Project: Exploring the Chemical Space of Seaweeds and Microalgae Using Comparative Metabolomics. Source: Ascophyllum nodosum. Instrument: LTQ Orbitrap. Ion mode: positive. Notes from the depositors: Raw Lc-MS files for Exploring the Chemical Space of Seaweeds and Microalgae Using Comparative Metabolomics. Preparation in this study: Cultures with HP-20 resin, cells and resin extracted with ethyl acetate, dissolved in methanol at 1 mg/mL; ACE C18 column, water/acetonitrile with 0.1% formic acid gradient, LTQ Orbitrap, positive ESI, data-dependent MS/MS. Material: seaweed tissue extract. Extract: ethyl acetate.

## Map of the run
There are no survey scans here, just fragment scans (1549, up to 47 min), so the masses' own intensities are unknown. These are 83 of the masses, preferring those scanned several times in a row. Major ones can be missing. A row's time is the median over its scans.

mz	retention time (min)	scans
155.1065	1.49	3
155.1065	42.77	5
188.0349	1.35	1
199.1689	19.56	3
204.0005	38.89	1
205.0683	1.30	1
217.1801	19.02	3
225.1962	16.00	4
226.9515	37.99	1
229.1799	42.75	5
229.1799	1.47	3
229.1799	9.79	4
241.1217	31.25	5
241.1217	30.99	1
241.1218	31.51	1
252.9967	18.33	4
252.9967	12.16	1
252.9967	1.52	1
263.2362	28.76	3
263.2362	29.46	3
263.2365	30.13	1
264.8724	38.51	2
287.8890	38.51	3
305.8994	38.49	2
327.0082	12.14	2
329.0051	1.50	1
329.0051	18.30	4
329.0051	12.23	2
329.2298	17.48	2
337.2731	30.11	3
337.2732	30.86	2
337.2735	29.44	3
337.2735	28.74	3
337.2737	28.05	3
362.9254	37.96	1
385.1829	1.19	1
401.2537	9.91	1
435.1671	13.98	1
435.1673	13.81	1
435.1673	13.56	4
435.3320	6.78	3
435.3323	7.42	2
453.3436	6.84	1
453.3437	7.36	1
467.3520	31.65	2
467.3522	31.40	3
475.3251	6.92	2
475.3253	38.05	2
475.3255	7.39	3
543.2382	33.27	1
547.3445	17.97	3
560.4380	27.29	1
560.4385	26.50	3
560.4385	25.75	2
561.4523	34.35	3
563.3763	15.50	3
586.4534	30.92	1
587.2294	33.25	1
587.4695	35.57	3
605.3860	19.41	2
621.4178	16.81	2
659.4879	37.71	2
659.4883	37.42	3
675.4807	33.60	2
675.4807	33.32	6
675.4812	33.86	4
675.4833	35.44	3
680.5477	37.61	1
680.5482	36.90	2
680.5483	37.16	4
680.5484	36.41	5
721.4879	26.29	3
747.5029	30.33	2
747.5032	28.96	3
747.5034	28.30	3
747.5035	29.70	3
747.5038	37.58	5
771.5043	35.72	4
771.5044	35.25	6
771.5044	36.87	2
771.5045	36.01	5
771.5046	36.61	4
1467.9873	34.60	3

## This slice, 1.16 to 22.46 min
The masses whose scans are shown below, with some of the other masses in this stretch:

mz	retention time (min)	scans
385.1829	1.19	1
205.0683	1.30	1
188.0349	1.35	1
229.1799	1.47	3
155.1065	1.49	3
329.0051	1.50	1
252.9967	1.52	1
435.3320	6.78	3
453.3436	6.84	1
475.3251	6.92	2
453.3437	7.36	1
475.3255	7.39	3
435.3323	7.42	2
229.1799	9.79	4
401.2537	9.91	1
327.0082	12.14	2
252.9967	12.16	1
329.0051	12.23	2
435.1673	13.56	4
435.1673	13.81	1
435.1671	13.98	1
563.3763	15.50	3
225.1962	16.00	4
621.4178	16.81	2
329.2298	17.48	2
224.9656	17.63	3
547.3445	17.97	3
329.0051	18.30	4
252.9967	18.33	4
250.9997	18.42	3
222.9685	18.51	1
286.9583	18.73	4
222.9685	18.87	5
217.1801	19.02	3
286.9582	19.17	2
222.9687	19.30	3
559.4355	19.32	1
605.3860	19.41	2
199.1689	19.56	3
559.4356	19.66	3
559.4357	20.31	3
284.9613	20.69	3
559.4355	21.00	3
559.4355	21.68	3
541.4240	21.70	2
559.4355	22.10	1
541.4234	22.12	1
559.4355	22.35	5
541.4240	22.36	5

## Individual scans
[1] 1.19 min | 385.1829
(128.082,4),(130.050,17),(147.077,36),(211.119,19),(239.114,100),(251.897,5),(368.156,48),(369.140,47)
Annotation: Best ion formula, uncertain: C15H25N6O6+.
Annotated peaks: 368.156 = C15H22N5O6+; 239.114 = C10H15N4O3+; 211.119 = C9H15N4O2+; 147.077 = C5H11N2O3+; 130.050 = C5H8NO3+; 128.082 = C5H10N3O+

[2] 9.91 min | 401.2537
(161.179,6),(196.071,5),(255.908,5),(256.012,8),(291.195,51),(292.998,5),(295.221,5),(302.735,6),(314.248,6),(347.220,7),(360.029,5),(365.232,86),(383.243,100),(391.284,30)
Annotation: Mass differences fit H2O to 383.243, 2 H2O to 365.232. Candidate ion formulas, none certain: C21H37O7+, score 0.86. If right, neutral C21H36O7, [M+H]+. Assuming C21H37O7+: assigned product ions: 383.243 C21H35O6+, 365.232 C21H33O5+, 291.195 C18H27O3+.

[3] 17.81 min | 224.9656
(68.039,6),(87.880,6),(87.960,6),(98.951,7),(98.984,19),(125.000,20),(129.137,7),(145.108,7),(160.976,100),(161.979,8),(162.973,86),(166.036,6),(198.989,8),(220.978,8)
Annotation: Likely inorganic or metal-containing ion.

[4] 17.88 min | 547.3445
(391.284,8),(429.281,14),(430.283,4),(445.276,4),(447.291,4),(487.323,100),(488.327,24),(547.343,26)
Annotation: Best ion formula, uncertain: C26H52NaO10+.
Possible structures for C26H52O10 [M+Na]+ (probability): CC(=O)OC(C)COC(C)COC(C)COC(C)COC(C)COC(C)COC(C)COC(C)CO (in silico): 13%; CC(=O)OCC(C)OCC(C)OCC(C)OCC(C)OCC(C)OCC(C)OCC(C)OCC(C)O (in silico): 3%; not listed: 84%
Annotated peaks: 547.343 = C26H52NaO10+ (precursor); 487.323 = C24H48NaO8+; 445.276 = C21H42NaO8+; 429.281 = C21H42NaO7+; 391.284 = C24H39O4+

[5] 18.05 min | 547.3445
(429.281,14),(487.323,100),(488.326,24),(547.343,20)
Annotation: Best ion formula, uncertain: C26H52NaO10+.
Possible structures for C26H52O10 [M+Na]+ (probability): CC(=O)OC(C)COC(C)COC(C)COC(C)COC(C)COC(C)COC(C)COC(C)CO (in silico): 13%; CC(=O)OCC(C)OCC(C)OCC(C)OCC(C)OCC(C)OCC(C)OCC(C)OCC(C)O (in silico): 3%; not listed: 84%
Annotated peaks: 547.343 = C26H52NaO10+ (precursor); 487.323 = C24H48NaO8+; 429.281 = C21H42NaO7+

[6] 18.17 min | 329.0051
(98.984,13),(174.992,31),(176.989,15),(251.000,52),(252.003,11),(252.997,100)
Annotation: Best ion formula, uncertain: C9H19Cl3O4P+. The selected precursor is its M+2 isotope peak.

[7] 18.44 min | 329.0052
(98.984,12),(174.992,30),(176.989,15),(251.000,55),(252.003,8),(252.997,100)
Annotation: Best ion formula, uncertain: C9H19Cl3O4P+. The selected precursor is its M+2 isotope peak.

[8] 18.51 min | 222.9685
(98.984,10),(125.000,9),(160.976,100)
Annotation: Best ion formula, uncertain: C4H10Cl2O4P+. Likely class: Organic phosphoric acids and derivatives. May be an in-source fragment.

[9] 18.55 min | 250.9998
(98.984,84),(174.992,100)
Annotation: Best ion formula, uncertain: C6H14Cl2O4P+.
Possible structures for C6H13Cl2O4P [M+H]+ (probability): Bis-(1-chloro-2-propyl) phosphate, CC(CCl)OP(=O)(O)OC(C)CCl: 46%; not listed: 54%

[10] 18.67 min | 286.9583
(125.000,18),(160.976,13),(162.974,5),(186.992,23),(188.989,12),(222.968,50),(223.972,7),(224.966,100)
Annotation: The ion is C6H13Cl3O4P+. The selected precursor is its M+2 isotope peak.

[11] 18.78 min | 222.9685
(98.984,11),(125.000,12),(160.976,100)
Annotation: Best ion formula, uncertain: C4H10Cl2O4P+. Likely class: Organic phosphoric acids and derivatives. May be an in-source fragment.

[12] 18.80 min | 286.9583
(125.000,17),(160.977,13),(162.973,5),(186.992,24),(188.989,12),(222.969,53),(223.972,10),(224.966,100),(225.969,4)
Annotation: The ion is C6H13Cl3O4P+. The selected precursor is its M+2 isotope peak.

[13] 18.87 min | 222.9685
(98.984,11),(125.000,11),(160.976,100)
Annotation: Best ion formula, uncertain: C4H10Cl2O4P+. Likely class: Organic phosphoric acids and derivatives. May be an in-source fragment.

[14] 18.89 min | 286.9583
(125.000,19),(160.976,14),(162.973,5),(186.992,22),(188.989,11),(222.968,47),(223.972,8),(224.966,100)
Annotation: The ion is C6H13Cl3O4P+. The selected precursor is its M+2 isotope peak.

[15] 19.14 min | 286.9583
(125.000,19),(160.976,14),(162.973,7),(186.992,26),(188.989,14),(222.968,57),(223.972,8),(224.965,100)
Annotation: Likely inorganic or metal-containing ion.

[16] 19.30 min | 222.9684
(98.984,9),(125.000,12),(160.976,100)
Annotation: Best ion formula, uncertain: C4H10Cl2O4P+. May be an in-source fragment.

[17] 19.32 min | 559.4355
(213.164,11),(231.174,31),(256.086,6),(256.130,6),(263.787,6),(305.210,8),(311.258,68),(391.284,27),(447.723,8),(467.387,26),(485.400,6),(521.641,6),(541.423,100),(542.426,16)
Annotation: The ion is C35H59O5+. Likely class: Glycerolipids.
Annotated peaks: 485.400 = C32H53O3+; 467.387 = C32H51O2+; 391.284 = C24H39O4+; 311.258 = C19H35O3+; 231.174 = C16H23O+; 213.164 = C16H21+

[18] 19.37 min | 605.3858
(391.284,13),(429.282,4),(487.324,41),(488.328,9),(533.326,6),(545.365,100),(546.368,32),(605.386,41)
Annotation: Best ion formula, uncertain: C29H58NaO11+.
Possible structures for C29H58O11 [M+Na]+ (probability): CC(=O)OC(C)COC(C)COC(C)COC(C)COC(C)COC(C)COC(C)COC(C)COC(C)CO (in silico): 14%; not listed: 86%
Annotated peaks: 605.386 = C29H58NaO11+ (precursor); 545.365 = C27H54NaO9+; 487.324 = C24H48NaO8+; 429.282 = C21H42NaO7+

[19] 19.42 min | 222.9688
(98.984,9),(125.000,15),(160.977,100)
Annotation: Best ion formula, uncertain: C4H10Cl2O4P+. May be an in-source fragment.

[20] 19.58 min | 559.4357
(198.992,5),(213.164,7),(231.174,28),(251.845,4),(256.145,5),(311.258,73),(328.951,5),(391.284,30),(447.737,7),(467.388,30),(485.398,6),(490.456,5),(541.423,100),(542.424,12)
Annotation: The ion is C35H59O5+. Likely class: Glycerolipids.
Annotated peaks: 485.398 = C32H53O3+; 467.388 = C32H51O2+; 391.284 = C24H39O4+; 311.258 = C19H35O3+; 231.174 = C16H23O+; 213.164 = C16H21+

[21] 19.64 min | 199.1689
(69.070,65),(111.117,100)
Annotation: Ion C12H23O2+, likely [M+H]+ of C12H22O2; structure open.
Possible structures for C12H22O2 [M+H]+ (probability): 1-Octen-3-yl butyrate, C=CC(CCCCC)OC(=O)CCC: 21%; not listed: 79%
Annotated peaks: 111.117 = C8H15+; 69.070 = C5H9+

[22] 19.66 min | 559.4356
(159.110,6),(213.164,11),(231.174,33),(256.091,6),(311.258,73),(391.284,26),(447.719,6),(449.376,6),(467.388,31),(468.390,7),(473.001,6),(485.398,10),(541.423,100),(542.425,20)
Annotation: The ion is C35H59O5+. Likely class: Glycerolipids.
Annotated peaks: 485.398 = C32H53O3+; 467.388 = C32H51O2+; 391.284 = C24H39O4+; 311.258 = C19H35O3+; 231.174 = C16H23O+; 213.164 = C16H21+

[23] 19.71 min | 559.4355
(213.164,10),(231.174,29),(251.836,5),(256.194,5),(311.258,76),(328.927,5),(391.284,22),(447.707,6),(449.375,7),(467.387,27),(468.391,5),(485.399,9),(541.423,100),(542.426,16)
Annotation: The ion is C35H59O5+. Likely class: Glycerolipids.
Annotated peaks: 485.399 = C32H53O3+; 467.387 = C32H51O2+; 391.284 = C24H39O4+; 311.258 = C19H35O3+; 231.174 = C16H23O+; 213.164 = C16H21+

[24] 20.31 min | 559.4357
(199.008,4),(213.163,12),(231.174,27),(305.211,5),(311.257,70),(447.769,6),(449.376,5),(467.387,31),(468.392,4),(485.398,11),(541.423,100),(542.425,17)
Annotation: The ion is C35H59O5+. Likely class: Glycerolipids.
Annotated peaks: 485.398 = C32H53O3+; 467.387 = C32H51O2+; 311.257 = C19H35O3+; 305.211 = C19H29O3+; 231.174 = C16H23O+; 213.163 = C16H21+

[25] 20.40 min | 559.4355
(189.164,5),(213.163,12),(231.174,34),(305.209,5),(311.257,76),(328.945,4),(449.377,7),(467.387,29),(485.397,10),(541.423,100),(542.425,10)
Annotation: The ion is C35H59O5+.

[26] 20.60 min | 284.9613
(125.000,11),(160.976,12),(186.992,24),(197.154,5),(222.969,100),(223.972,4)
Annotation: Tentatively Tris(2-chloroethyl) phosphate, O=P(OCCCl)(OCCCl)OCCCl (C6H12Cl3O4P, [M+H]+).
Possible structures for C6H12Cl3O4P [M+H]+ (probability): Tris(2-chloroethyl) phosphate, O=P(OCCCl)(OCCCl)OCCCl: 59%; not listed: 41%

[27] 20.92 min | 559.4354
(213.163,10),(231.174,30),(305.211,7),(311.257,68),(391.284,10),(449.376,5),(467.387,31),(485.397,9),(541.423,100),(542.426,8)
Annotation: The ion is C35H59O5+. Likely class: Glycerolipids.
Annotated peaks: 485.397 = C32H53O3+; 467.387 = C32H51O2+; 391.284 = C24H39O4+; 311.257 = C19H35O3+; 305.211 = C19H29O3+; 231.174 = C16H23O+; 213.163 = C16H21+

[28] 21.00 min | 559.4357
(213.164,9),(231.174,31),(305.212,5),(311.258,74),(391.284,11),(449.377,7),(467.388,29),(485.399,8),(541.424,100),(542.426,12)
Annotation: Best ion formula, uncertain: C35H59O5+.
Annotated peaks: 541.424 = C35H57O4+; 485.399 = C32H53O3+; 467.388 = C32H51O2+; 449.377 = C32H49O+; 391.284 = C24H39O4+; 311.258 = C19H35O3+; 305.212 = C19H29O3+; 231.174 = C16H23O+; 213.164 = C16H21+

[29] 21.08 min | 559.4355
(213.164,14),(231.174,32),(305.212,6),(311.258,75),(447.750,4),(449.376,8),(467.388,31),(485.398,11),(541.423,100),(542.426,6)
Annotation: The ion is C35H59O5+.
Annotated peaks: 485.398 = C32H53O3+; 467.388 = C32H51O2+; 311.258 = C19H35O3+; 305.212 = C19H29O3+; 231.174 = C16H23O+; 213.164 = C16H21+

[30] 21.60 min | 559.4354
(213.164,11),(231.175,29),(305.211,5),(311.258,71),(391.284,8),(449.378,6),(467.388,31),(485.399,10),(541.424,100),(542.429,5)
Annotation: Best ion formula, uncertain: C35H59O5+.
Annotated peaks: 541.424 = C35H57O4+; 485.399 = C32H53O3+; 467.388 = C32H51O2+; 449.378 = C32H49O+; 391.284 = C24H39O4+; 311.258 = C19H35O3+; 305.211 = C19H29O3+; 231.175 = C16H23O+; 213.164 = C16H21+

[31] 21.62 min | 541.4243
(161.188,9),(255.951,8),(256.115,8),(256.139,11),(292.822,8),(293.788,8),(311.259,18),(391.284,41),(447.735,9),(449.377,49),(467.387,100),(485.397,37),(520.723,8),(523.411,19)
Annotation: Best ion formula, uncertain: C35H57O4+. This ion alone may not settle the call.
Annotated peaks: 467.387 = C32H51O2+; 449.377 = C32H49O+; 391.284 = C24H39O4+; 311.259 = C19H35O3+

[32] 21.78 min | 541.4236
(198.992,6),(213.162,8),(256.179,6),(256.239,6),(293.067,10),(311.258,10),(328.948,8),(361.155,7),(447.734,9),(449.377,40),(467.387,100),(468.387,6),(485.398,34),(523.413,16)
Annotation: Best ion formula, uncertain: C35H57O4+. This ion alone may not settle the call.
Annotated peaks: 523.413 = C35H55O3+; 485.398 = C32H53O3+; 467.387 = C32H51O2+; 449.377 = C32H49O+; 311.258 = C19H35O3+

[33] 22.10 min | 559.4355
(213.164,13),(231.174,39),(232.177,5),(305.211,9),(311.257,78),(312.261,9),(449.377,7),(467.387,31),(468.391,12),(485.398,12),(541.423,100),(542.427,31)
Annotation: The ion is C35H59O5+. Likely class: Glycerolipids.
Annotated peaks: 485.398 = C32H53O3+; 467.387 = C32H51O2+; 449.377 = C32H49O+; 311.257 = C19H35O3+; 305.211 = C19H29O3+; 231.174 = C16H23O+; 213.164 = C16H21+

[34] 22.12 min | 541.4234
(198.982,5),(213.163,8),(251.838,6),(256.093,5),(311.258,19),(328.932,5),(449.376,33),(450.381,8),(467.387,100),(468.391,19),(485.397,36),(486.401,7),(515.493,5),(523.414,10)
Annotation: Best ion formula, uncertain: C35H57O4+. This ion alone may not settle the call.
Annotated peaks: 523.414 = C35H55O3+; 485.397 = C32H53O3+; 467.387 = C32H51O2+; 311.258 = C19H35O3+; 213.163 = C16H21+

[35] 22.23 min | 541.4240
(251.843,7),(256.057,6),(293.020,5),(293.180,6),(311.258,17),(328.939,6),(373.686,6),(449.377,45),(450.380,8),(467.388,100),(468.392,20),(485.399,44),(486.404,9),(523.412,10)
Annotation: Best ion formula, uncertain: C35H57O4+. This ion alone may not settle the call.
Annotated peaks: 485.399 = C32H53O3+; 467.388 = C32H51O2+; 449.377 = C32H49O+; 311.258 = C19H35O3+

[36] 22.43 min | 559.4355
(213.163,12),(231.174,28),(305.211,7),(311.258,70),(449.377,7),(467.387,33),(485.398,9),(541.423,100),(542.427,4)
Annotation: The ion is C35H59O5+. Likely class: Glycerolipids.
Annotated peaks: 485.398 = C32H53O3+; 467.387 = C32H51O2+; 449.377 = C32H49O+; 311.258 = C19H35O3+; 305.211 = C19H29O3+; 231.174 = C16H23O+; 213.163 = C16H21+

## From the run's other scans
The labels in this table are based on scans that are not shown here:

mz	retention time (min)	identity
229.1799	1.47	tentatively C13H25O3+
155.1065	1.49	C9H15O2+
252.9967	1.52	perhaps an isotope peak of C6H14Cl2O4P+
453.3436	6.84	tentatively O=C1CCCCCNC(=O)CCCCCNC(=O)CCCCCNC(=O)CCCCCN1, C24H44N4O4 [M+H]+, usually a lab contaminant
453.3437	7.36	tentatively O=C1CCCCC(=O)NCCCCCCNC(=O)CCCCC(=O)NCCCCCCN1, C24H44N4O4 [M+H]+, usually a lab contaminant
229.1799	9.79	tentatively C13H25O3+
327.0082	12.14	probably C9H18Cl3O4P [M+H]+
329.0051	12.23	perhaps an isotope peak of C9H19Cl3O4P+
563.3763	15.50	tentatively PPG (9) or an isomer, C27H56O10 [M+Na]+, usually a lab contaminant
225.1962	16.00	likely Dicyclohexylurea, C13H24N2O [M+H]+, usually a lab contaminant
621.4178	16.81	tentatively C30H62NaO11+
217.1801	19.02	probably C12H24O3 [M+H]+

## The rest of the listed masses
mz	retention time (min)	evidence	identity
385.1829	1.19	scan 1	tentatively C15H25N6O6+
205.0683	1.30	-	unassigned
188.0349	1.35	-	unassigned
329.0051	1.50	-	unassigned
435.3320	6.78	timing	probably [M+H-H2O]+ of the molecule that gives 453.3436 (tentatively O=C1CCCCCNC(=O)CCCCCNC(=O)CCCCCNC(=O)CCCCCN1), usually a lab contaminant
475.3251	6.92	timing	probably [M+Na]+ of the molecule that gives 453.3436 (tentatively O=C1CCCCCNC(=O)CCCCCNC(=O)CCCCCNC(=O)CCCCCN1), usually a lab contaminant
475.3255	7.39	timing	probably [M+Na]+ of the molecule that gives 453.3437 (tentatively O=C1CCCCC(=O)NCCCCCCNC(=O)CCCCC(=O)NCCCCCCN1), usually a lab contaminant
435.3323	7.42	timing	probably [M+H-H2O]+ of the molecule that gives 453.3437 (tentatively O=C1CCCCC(=O)NCCCCCCNC(=O)CCCCC(=O)NCCCCCCN1), usually a lab contaminant
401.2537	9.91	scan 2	unassigned
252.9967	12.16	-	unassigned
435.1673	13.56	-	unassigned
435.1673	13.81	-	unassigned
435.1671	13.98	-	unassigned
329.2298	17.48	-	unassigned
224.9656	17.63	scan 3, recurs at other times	probably an inorganic or metal-containing ion (perhaps background, or a peak's tail)
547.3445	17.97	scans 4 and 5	tentatively C26H52NaO10+
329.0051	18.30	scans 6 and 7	perhaps an isotope peak of C9H19Cl3O4P+
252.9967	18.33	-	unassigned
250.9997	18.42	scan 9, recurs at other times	tentatively C6H14Cl2O4P+ (perhaps background, or a peak's tail)
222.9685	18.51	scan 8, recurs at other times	tentatively C4H10Cl2O4P+ (perhaps background, or a peak's tail)
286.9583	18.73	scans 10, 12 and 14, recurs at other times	perhaps an isotope peak of C6H13Cl3O4P+ (perhaps background, or a peak's tail)
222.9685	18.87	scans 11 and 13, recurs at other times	tentatively C4H10Cl2O4P+ (perhaps background, or a peak's tail)
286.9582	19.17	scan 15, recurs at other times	probably an inorganic or metal-containing ion (perhaps background, or a peak's tail)
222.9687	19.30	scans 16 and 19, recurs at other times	tentatively C4H10Cl2O4P+ (perhaps background, or a peak's tail)
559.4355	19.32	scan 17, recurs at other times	C35H59O5+ (perhaps background, or a peak's tail)
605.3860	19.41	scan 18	tentatively C29H58NaO11+
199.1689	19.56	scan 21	probably C12H22O2 [M+H]+
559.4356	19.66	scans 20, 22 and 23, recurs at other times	C35H59O5+ (perhaps background, or a peak's tail)
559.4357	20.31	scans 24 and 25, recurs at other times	C35H59O5+ (perhaps background, or a peak's tail)
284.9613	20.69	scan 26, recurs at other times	tentatively Tris(2-chloroethyl) phosphate, C6H12Cl3O4P [M+H]+, usually a lab contaminant (perhaps background, or a peak's tail)
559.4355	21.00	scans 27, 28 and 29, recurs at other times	C35H59O5+ (perhaps background, or a peak's tail)
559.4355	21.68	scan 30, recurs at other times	tentatively C35H59O5+ (perhaps background, or a peak's tail)
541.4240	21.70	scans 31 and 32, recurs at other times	tentatively C35H57O4+ (perhaps background, or a peak's tail)
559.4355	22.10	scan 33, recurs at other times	C35H59O5+ (perhaps background, or a peak's tail)
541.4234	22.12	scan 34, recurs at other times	tentatively C35H57O4+ (perhaps background, or a peak's tail)
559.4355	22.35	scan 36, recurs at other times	C35H59O5+ (perhaps background, or a peak's tail)
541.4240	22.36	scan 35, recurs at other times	tentatively C35H57O4+ (perhaps background, or a peak's tail)

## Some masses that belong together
- At 6.84 min, 3 masses probably come from one molecule, tentatively O=C1CCCCCNC(=O)CCCCCNC(=O)CCCCCNC(=O)CCCCCN1 (C24H44N4O4), usually a lab contaminant: 453.3436 [M+H]+, 475.3251 [M+Na]+ and 435.3320 [M+H-H2O]+.
- At 7.36 min, 3 masses probably come from one molecule, tentatively O=C1CCCCC(=O)NCCCCCCNC(=O)CCCCC(=O)NCCCCCCN1 (C24H44N4O4), usually a lab contaminant: 453.3437 [M+H]+, 475.3255 [M+Na]+ and 435.3323 [M+H-H2O]+.